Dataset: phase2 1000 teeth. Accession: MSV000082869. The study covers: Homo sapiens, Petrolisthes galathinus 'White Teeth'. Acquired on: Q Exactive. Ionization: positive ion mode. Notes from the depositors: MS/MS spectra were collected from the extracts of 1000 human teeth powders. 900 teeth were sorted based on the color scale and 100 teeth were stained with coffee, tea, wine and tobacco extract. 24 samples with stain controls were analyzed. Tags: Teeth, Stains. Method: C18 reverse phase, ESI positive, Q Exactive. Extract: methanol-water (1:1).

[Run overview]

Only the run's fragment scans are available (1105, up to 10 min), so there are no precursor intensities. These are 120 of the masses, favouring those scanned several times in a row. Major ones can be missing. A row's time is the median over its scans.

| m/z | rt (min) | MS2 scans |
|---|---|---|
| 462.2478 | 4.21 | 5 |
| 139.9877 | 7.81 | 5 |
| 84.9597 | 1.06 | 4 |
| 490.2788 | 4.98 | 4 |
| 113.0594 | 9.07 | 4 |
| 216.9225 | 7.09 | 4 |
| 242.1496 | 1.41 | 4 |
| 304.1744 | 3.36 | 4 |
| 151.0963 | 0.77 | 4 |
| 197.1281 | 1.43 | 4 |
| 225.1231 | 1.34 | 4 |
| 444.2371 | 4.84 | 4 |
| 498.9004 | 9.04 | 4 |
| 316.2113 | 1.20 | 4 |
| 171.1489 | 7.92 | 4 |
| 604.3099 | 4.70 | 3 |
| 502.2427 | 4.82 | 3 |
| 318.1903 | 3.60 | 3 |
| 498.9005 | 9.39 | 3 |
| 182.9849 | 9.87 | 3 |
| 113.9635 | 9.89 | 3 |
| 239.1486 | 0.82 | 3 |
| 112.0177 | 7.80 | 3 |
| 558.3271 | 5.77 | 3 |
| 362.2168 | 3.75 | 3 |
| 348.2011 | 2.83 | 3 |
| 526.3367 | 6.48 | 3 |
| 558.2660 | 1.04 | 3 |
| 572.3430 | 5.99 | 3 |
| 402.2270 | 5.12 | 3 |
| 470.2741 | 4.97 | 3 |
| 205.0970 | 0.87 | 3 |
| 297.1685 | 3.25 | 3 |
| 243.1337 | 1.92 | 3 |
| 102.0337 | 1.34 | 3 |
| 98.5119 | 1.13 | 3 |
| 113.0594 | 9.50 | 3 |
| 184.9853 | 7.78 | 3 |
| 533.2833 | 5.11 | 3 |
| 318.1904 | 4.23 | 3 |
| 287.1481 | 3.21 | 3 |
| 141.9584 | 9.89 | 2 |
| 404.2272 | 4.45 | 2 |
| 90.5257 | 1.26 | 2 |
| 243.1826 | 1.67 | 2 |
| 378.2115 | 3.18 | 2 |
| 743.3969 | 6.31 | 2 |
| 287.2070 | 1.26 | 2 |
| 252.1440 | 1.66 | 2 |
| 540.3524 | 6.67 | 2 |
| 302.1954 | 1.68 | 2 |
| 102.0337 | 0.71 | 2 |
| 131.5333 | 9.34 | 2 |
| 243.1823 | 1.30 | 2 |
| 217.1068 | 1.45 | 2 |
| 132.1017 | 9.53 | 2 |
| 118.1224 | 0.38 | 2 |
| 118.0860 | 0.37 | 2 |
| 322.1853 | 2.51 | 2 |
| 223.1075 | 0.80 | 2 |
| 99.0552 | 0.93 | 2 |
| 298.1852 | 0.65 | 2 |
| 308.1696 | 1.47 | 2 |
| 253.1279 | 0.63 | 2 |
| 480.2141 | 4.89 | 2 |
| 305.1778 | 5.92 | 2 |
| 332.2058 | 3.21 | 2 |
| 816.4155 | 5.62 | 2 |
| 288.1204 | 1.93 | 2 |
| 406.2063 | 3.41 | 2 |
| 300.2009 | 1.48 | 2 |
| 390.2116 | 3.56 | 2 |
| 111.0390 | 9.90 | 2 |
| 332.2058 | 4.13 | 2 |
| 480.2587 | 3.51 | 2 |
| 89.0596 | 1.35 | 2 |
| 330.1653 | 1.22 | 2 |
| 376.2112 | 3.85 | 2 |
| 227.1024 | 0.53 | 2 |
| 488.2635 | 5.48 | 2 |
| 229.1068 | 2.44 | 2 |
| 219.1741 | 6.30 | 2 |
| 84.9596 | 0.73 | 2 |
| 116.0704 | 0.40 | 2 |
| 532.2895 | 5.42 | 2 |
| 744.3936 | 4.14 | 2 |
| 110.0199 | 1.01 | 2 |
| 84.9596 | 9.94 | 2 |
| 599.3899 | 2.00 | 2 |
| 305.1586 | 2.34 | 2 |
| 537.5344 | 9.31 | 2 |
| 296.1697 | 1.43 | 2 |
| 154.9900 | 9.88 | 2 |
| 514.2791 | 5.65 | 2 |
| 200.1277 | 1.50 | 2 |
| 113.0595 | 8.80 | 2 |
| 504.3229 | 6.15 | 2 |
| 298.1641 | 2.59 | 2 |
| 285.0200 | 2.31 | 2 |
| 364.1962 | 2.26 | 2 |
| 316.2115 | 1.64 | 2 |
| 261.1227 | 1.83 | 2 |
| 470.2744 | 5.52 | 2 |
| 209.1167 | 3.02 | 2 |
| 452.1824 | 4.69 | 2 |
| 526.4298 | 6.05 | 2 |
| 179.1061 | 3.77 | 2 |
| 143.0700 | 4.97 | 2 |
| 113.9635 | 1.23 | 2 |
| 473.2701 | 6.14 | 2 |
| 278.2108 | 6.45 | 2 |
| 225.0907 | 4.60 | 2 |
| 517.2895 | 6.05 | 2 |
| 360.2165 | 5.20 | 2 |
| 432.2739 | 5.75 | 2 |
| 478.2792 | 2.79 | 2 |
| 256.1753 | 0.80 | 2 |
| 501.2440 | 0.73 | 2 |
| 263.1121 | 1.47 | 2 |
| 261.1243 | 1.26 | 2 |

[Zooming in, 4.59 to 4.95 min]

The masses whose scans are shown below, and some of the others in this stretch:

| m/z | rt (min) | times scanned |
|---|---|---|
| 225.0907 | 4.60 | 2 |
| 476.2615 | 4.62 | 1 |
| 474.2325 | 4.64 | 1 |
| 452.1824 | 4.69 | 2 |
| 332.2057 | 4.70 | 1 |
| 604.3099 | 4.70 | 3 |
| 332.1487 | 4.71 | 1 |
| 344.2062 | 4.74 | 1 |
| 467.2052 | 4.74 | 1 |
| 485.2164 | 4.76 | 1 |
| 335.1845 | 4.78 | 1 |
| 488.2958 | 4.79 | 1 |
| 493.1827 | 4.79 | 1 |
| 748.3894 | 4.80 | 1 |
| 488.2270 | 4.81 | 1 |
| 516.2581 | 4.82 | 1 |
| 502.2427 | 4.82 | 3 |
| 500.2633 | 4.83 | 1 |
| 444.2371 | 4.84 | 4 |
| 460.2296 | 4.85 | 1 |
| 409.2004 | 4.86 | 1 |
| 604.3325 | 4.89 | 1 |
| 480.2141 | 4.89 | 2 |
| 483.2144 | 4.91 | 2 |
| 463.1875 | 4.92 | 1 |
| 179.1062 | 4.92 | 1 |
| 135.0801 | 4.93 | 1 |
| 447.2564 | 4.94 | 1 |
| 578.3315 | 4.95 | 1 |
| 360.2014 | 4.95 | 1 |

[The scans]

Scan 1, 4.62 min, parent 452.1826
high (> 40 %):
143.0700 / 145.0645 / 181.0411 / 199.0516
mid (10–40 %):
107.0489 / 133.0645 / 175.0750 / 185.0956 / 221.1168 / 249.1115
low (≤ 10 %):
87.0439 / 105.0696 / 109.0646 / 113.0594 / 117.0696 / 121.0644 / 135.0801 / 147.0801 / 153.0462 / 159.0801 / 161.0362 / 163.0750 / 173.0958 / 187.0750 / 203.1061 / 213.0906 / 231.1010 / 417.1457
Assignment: Formula candidates: C22H31NO7P+ 0.29. By mass alone: 117.0696 C9H9+.

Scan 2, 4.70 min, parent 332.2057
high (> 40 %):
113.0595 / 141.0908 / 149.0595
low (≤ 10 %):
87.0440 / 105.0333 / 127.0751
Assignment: Tentative composition C16H30NO6+. A better scan would help confirm this.
Peak formulas, by exact mass: m/z 149.0595 C9H9O2+ | m/z 141.0908 C8H13O2+ loss of C8H17NO4 | m/z 127.0751 C7H11O2+ | m/z 113.0595 C6H9O2+ | m/z 105.0333 C7H5O+ | m/z 87.0440 C4H7O2+

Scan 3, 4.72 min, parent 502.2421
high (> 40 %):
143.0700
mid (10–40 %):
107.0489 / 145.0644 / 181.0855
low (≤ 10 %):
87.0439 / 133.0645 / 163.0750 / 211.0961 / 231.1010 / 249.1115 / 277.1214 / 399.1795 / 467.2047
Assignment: Tentatively C=C(C)C(=O)OCC(O)COc1ccc(Cc2ccc(OCC(O)COC(=O)C(=C)C)cc2)cc1 or a related isomer (C27H32O8, [M+NH4]+). Likely class: Benzene and substituted derivatives.
Possible structures for C27H32O8 [M+NH4]+ (probability): C=C(C)C(=O)OCC(O)COc1ccc(Cc2ccc(OCC(O)COC(=O)C(=C)C)cc2)cc1: 35% | C=C(C)C(=O)OCC(O)COc1ccccc1Cc1ccccc1OCC(O)COC(=O)C(=C)C: 9% | CC=CC(=O)OCC(O)COc1ccc(Cc2ccc(OCC(O)COC(=O)C=CC)cc2)cc1: 8% | something else: 48%
Peak formulas, by exact mass: m/z 181.0855 C10H13O3+ | m/z 163.0750 C10H11O2+ | m/z 145.0644 C10H9O+ | m/z 143.0700 C7H11O3+ | m/z 107.0489 C7H7O+ | m/z 87.0439 C4H7O2+

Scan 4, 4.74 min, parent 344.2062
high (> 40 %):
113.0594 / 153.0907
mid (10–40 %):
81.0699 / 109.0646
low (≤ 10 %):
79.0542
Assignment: The ion is C17H30NO6+.
Peak formulas, by exact mass: m/z 153.0907 C9H13O2+ loss of C8H17NO4 | m/z 113.0594 C6H9O2+ | m/z 109.0646 C7H9O+ | m/z 81.0699 C6H9+

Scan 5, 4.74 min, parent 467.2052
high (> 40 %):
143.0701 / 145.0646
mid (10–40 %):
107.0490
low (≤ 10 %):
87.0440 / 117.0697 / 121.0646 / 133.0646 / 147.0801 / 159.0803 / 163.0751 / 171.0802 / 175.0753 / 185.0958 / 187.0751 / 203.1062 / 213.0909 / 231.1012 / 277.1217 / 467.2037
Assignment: Appears at about the same time as scan 3, and together they fit one molecule, C27H32O8, as [M+NH4]+ there and [M+H-H2O]+ here. So this ion is probably C27H31O7+.
Peak formulas, by exact mass: m/z 467.2037 C27H31O7+ precursor | m/z 231.1012 C14H15O3+ | m/z 187.0751 C12H11O2+ | m/z 171.0802 C12H11O+ | m/z 159.0803 C11H11O+ | m/z 145.0646 C10H9O+ | m/z 143.0701 C7H11O3+ | m/z 133.0646 C9H9O+ | m/z 107.0490 C7H7O+ | m/z 87.0440 C4H7O2+

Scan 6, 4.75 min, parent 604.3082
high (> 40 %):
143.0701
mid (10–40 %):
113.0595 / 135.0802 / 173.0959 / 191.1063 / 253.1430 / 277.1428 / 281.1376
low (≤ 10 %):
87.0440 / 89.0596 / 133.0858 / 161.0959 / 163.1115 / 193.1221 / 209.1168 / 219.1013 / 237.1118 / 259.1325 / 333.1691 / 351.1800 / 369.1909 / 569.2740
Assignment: C32H46NO10+; most likely C32H42O10 as [M+NH4]+. No structure assigned.
Possible structures for C32H42O10 [M+NH4]+ (probability): C=C(C)C(=O)OCC(O)COCC(O)COc1ccc(C(C)(C)c2ccc(OCC(O)COC(=O)C(=C)C)cc2)cc1 (in silico): 16% | something else: 84%
Peak formulas, by exact mass: m/z 569.2740 C32H41O9+ loss of H2O + NH3 | m/z 351.1800 C19H27O6+ | m/z 333.1691 C19H25O5+ | m/z 281.1376 C15H21O5+ | m/z 277.1428 C16H21O4+ | m/z 253.1430 C14H21O4+ | m/z 191.1063 C12H15O2+ | m/z 173.0959 C12H13O+ | m/z 143.0701 C7H11O3+ | m/z 135.0802 C9H11O+ | m/z 133.0858 C6H13O3+ | m/z 113.0595 C6H9O2+ | m/z 89.0596 C4H9O2+

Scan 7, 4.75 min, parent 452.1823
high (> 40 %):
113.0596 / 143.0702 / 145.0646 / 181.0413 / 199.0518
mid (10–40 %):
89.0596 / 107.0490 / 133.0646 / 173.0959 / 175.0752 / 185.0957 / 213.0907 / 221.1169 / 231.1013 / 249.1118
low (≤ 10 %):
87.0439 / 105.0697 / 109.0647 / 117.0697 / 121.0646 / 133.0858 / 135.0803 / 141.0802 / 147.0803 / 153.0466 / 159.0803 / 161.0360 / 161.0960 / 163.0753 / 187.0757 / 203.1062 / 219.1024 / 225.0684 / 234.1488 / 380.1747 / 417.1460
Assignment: Formula candidates: C22H31NO7P+ 0.25. By mass alone: 143.0702 C7H11O3+, 135.0803 C9H11O+, 121.0646 C8H9O+, 117.0697 C9H9+, 113.0596 C6H9O2+, 109.0647 C7H9O+, 107.0490 C7H7O+, 89.0596 C4H9O2+.

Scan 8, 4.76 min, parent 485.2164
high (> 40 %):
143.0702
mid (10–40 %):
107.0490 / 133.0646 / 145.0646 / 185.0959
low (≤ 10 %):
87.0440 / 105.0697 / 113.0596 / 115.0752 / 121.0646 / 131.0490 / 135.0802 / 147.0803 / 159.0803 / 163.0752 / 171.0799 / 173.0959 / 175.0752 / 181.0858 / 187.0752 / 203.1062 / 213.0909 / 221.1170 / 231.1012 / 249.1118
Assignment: Elutes with scan 3, and the two masses fit one molecule, C27H32O8, as [M+NH4]+ there and [M+H]+ here. That would make the ion C27H33O8+.
Peak formulas, by exact mass: m/z 249.1118 C14H17O4+ | m/z 231.1012 C14H15O3+ | m/z 221.1170 C13H17O3+ | m/z 213.0909 C14H13O2+ | m/z 185.0959 C13H13O+ | m/z 175.0752 C11H11O2+ | m/z 173.0959 C12H13O+ | m/z 163.0752 C10H11O2+ | m/z 159.0803 C11H11O+ | m/z 147.0803 C10H11O+ | m/z 145.0646 C10H9O+ | m/z 143.0702 C7H11O3+ | m/z 133.0646 C9H9O+ | m/z 107.0490 C7H7O+ | m/z 87.0440 C4H7O2+

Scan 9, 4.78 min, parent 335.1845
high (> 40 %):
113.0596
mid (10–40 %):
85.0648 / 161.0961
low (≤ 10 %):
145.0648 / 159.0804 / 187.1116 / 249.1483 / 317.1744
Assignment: The ion is C19H27O5+.
Peak formulas, by exact mass: m/z 317.1744 C19H25O4+ loss of H2O | m/z 249.1483 C15H21O3+ loss of C4H6O2 | m/z 187.1116 C13H15O+ loss of C6H12O4 | m/z 161.0961 C11H13O+ loss of C8H14O4 | m/z 113.0596 C6H9O2+ | m/z 85.0648 C5H9O+

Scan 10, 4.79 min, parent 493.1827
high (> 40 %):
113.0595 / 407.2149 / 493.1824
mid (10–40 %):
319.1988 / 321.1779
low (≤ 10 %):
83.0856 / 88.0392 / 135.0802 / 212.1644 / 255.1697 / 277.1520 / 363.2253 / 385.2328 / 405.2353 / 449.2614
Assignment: The ion is C26H30NaO8+. This ion alone may not settle the call.

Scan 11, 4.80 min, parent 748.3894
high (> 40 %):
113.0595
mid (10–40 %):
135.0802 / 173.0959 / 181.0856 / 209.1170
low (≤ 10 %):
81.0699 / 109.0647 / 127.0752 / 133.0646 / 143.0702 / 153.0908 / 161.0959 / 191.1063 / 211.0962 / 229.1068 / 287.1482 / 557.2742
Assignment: Formula candidates: C39H58NO13+ 0.49. By mass alone: 109.0647 C7H9O+, 81.0699 C6H9+.

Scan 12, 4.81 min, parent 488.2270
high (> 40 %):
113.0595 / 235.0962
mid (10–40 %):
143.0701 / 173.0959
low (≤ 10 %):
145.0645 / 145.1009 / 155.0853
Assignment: C26H34NO8+; most likely C26H30O8 as [M+NH4]+. No structure assigned. Likely class: Benzene and substituted derivatives.
Possible structures for C26H30O8 [M+NH4]+ (probability): C=C(C)C(=O)OCC(O)COc1ccc(C(C)(C)c2ccc(OCC3COC(=O)O3)cc2)cc1 (in silico): 22% | something else: 78%
Peak formulas, by exact mass: m/z 235.0962 C13H15O4+ | m/z 173.0959 C12H13O+ | m/z 145.1009 C11H13+ | m/z 143.0701 C7H11O3+ | m/z 113.0595 C6H9O2+

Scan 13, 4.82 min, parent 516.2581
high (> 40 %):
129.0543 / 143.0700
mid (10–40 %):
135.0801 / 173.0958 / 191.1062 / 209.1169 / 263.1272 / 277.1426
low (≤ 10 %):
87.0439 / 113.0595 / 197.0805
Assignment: [M+NH4]+ of C28H34O8; best candidate, uncertain: C=CC(=O)OCC(O)COc1ccc(C(C)(C)c2ccc(OCC(O)COC(=O)C(=C)C)cc2)cc1. Likely class: Benzene and substituted derivatives.
Possible structures for C28H34O8 [M+NH4]+ (probability): C=CC(=O)OCC(O)COc1ccc(C(C)(C)c2ccc(OCC(O)COC(=O)C(=C)C)cc2)cc1: 69% | C=CC(=O)OCC(O)COc1ccc(C(C)(C)c2ccc(OCC(O)COCC(=C)C=O)cc2)cc1: 4% | something else: 27%
Peak formulas, by exact mass: m/z 277.1426 C16H21O4+ | m/z 263.1272 C15H19O4+ | m/z 209.1169 C12H17O3+ | m/z 197.0805 C10H13O4+ | m/z 191.1062 C12H15O2+ | m/z 173.0958 C12H13O+ | m/z 143.0700 C7H11O3+ | m/z 135.0801 C9H11O+ | m/z 129.0543 C6H9O3+

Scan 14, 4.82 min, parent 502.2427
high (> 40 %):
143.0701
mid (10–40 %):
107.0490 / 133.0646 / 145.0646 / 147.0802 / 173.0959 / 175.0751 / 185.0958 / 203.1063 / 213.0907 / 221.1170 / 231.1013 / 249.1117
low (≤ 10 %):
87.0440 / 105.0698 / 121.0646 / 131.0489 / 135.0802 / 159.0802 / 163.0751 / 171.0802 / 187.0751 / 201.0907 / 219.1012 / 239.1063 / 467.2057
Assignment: Tentatively C=C(C)C(=O)OCC(O)COc1ccc(Cc2ccc(OCC(O)COC(=O)C(=C)C)cc2)cc1 or a related isomer (C27H32O8, [M+NH4]+). Likely class: Benzene and substituted derivatives.
Possible structures for C27H32O8 [M+NH4]+ (probability): C=C(C)C(=O)OCC(O)COc1ccc(Cc2ccc(OCC(O)COC(=O)C(=C)C)cc2)cc1: 12% | C=C(C)C(=O)OCC(O)COc1ccccc1Cc1ccccc1OCC(O)COC(=O)C(=C)C: 10% | something else: 78%
Peak formulas, by exact mass: m/z 467.2057 C27H31O7+ loss of H2O + NH3 | m/z 249.1117 C14H17O4+ | m/z 231.1013 C14H15O3+ | m/z 221.1170 C13H17O3+ | m/z 213.0907 C14H13O2+ | m/z 203.1063 C13H15O2+ | m/z 187.0751 C12H11O2+ | m/z 185.0958 C13H13O+ | m/z 175.0751 C11H11O2+ | m/z 173.0959 C12H13O+ | m/z 163.0751 C10H11O2+ | m/z 159.0802 C11H11O+ | m/z 147.0802 C10H11O+ | m/z 145.0646 C10H9O+ | m/z 143.0701 C7H11O3+ | m/z 133.0646 C9H9O+ | m/z 107.0490 C7H7O+ | m/z 105.0698 C8H9+ | m/z 87.0440 C4H7O2+

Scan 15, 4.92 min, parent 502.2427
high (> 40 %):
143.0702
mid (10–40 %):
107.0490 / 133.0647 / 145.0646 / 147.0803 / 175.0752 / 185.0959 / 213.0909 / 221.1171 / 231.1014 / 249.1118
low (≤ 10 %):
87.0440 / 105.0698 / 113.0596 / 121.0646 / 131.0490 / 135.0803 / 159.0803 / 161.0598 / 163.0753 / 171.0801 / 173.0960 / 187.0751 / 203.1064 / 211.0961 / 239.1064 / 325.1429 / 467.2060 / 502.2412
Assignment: Tentatively C=C(C)C(=O)OCC(O)COc1ccc(Cc2ccc(OCC(O)COC(=O)C(=C)C)cc2)cc1 or a related isomer (C27H32O8, [M+NH4]+). Likely class: Benzene and substituted derivatives.
Possible structures for C27H32O8 [M+NH4]+ (probability): C=C(C)C(=O)OCC(O)COc1ccc(Cc2ccc(OCC(O)COC(=O)C(=C)C)cc2)cc1: 12% | C=C(C)C(=O)OCC(O)COc1ccccc1Cc1ccccc1OCC(O)COC(=O)C(=C)C: 10% | something else: 78%
Peak formulas, by exact mass: m/z 502.2412 C27H36NO8+ precursor | m/z 467.2060 C27H31O7+ loss of H2O + NH3 | m/z 325.1429 C20H21O4+ loss of C7H15NO4 | m/z 249.1118 C14H17O4+ | m/z 239.1064 C16H15O2+ | m/z 231.1014 C14H15O3+ | m/z 221.1171 C13H17O3+ | m/z 213.0909 C14H13O2+ | m/z 203.1064 C13H15O2+ | m/z 187.0751 C12H11O2+ | m/z 185.0959 C13H13O+ | m/z 175.0752 C11H11O2+ | m/z 173.0960 C12H13O+ | m/z 163.0753 C10H11O2+ | m/z 159.0803 C11H11O+ | m/z 147.0803 C10H11O+ | m/z 145.0646 C10H9O+ | m/z 143.0702 C7H11O3+ | m/z 133.0647 C9H9O+ | m/z 113.0596 C6H9O2+ | m/z 107.0490 C7H7O+ | m/z 105.0698 C8H9+

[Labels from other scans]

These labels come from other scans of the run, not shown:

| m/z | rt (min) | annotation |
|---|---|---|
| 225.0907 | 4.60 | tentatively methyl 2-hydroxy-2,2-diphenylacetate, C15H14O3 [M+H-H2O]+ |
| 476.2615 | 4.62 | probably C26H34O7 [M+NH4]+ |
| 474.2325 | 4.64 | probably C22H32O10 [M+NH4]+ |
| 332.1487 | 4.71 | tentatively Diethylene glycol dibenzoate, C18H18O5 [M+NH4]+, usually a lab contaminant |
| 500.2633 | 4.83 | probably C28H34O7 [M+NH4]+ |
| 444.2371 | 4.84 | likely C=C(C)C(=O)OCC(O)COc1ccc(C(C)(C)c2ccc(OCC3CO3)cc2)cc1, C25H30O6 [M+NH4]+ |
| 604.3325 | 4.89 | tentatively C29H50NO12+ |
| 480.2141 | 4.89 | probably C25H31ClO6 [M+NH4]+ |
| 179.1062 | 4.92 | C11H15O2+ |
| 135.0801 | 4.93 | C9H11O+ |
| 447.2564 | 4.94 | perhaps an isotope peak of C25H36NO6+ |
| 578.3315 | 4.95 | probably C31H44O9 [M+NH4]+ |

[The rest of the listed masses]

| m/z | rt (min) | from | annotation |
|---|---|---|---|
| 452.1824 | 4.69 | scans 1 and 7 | unknown |
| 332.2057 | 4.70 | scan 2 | tentatively C16H30NO6+ |
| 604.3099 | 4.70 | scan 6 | probably C32H42O10 [M+NH4]+ |
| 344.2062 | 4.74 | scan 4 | C17H30NO6+ |
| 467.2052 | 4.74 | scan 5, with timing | probably [M+H-H2O]+ of the molecule that gives 502.2427 (C27H32O8) |
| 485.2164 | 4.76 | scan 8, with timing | probably [M+H]+ of the molecule that gives 502.2427 (C27H32O8) |
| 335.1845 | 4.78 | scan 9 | C19H27O5+ |
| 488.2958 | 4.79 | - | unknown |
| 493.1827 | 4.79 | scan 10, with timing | probably [M+Na]+ of the molecule that gives 488.2270 (C26H30O8) |
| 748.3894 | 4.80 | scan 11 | unknown |
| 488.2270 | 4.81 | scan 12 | probably C26H30O8 [M+NH4]+ |
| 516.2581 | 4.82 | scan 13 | tentatively C=CC(=O)OCC(O)COc1ccc(C(C)(C)c2ccc(OCC(O)COC(=O)C(=C)C)cc2)cc1, C28H34O8 [M+NH4]+ |
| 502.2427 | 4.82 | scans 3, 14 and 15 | tentatively C=C(C)C(=O)OCC(O)COc1ccc(Cc2ccc(OCC(O)COC(=O)C(=C)C)cc2)cc1 or an isomer, C27H32O8 [M+NH4]+ |
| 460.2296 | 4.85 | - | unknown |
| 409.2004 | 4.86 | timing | probably [M+H-H2O]+ of the molecule that gives 444.2371 (C25H30O6) |
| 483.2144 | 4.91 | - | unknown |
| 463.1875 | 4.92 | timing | probably [M+H]+ of the molecule that gives 480.2141 (C25H31ClO6) |
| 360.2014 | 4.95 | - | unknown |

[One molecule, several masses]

- At 4.81 min, 2 masses probably come from one molecule, C26H30O8: 488.2270 [M+NH4]+ and 493.1827 [M+Na]+.
- At 4.82 min, 3 masses probably come from one molecule, tentatively C=C(C)C(=O)OCC(O)COc1ccc(Cc2ccc(OCC(O)COC(=O)C(=C)C)cc2)cc1 or an isomer (C27H32O8): 502.2427 [M+NH4]+, 485.2164 [M+H]+ and 467.2052 [M+H-H2O]+.
- At 4.84 min, 2 masses probably come from one molecule, likely C=C(C)C(=O)OCC(O)COc1ccc(C(C)(C)c2ccc(OCC3CO3)cc2)cc1 (C25H30O6): 444.2371 [M+NH4]+ and 409.2004 [M+H-H2O]+.
- At 4.89 min, 2 masses probably come from one molecule, C25H31ClO6: 480.2141 [M+NH4]+ and 463.1875 [M+H]+.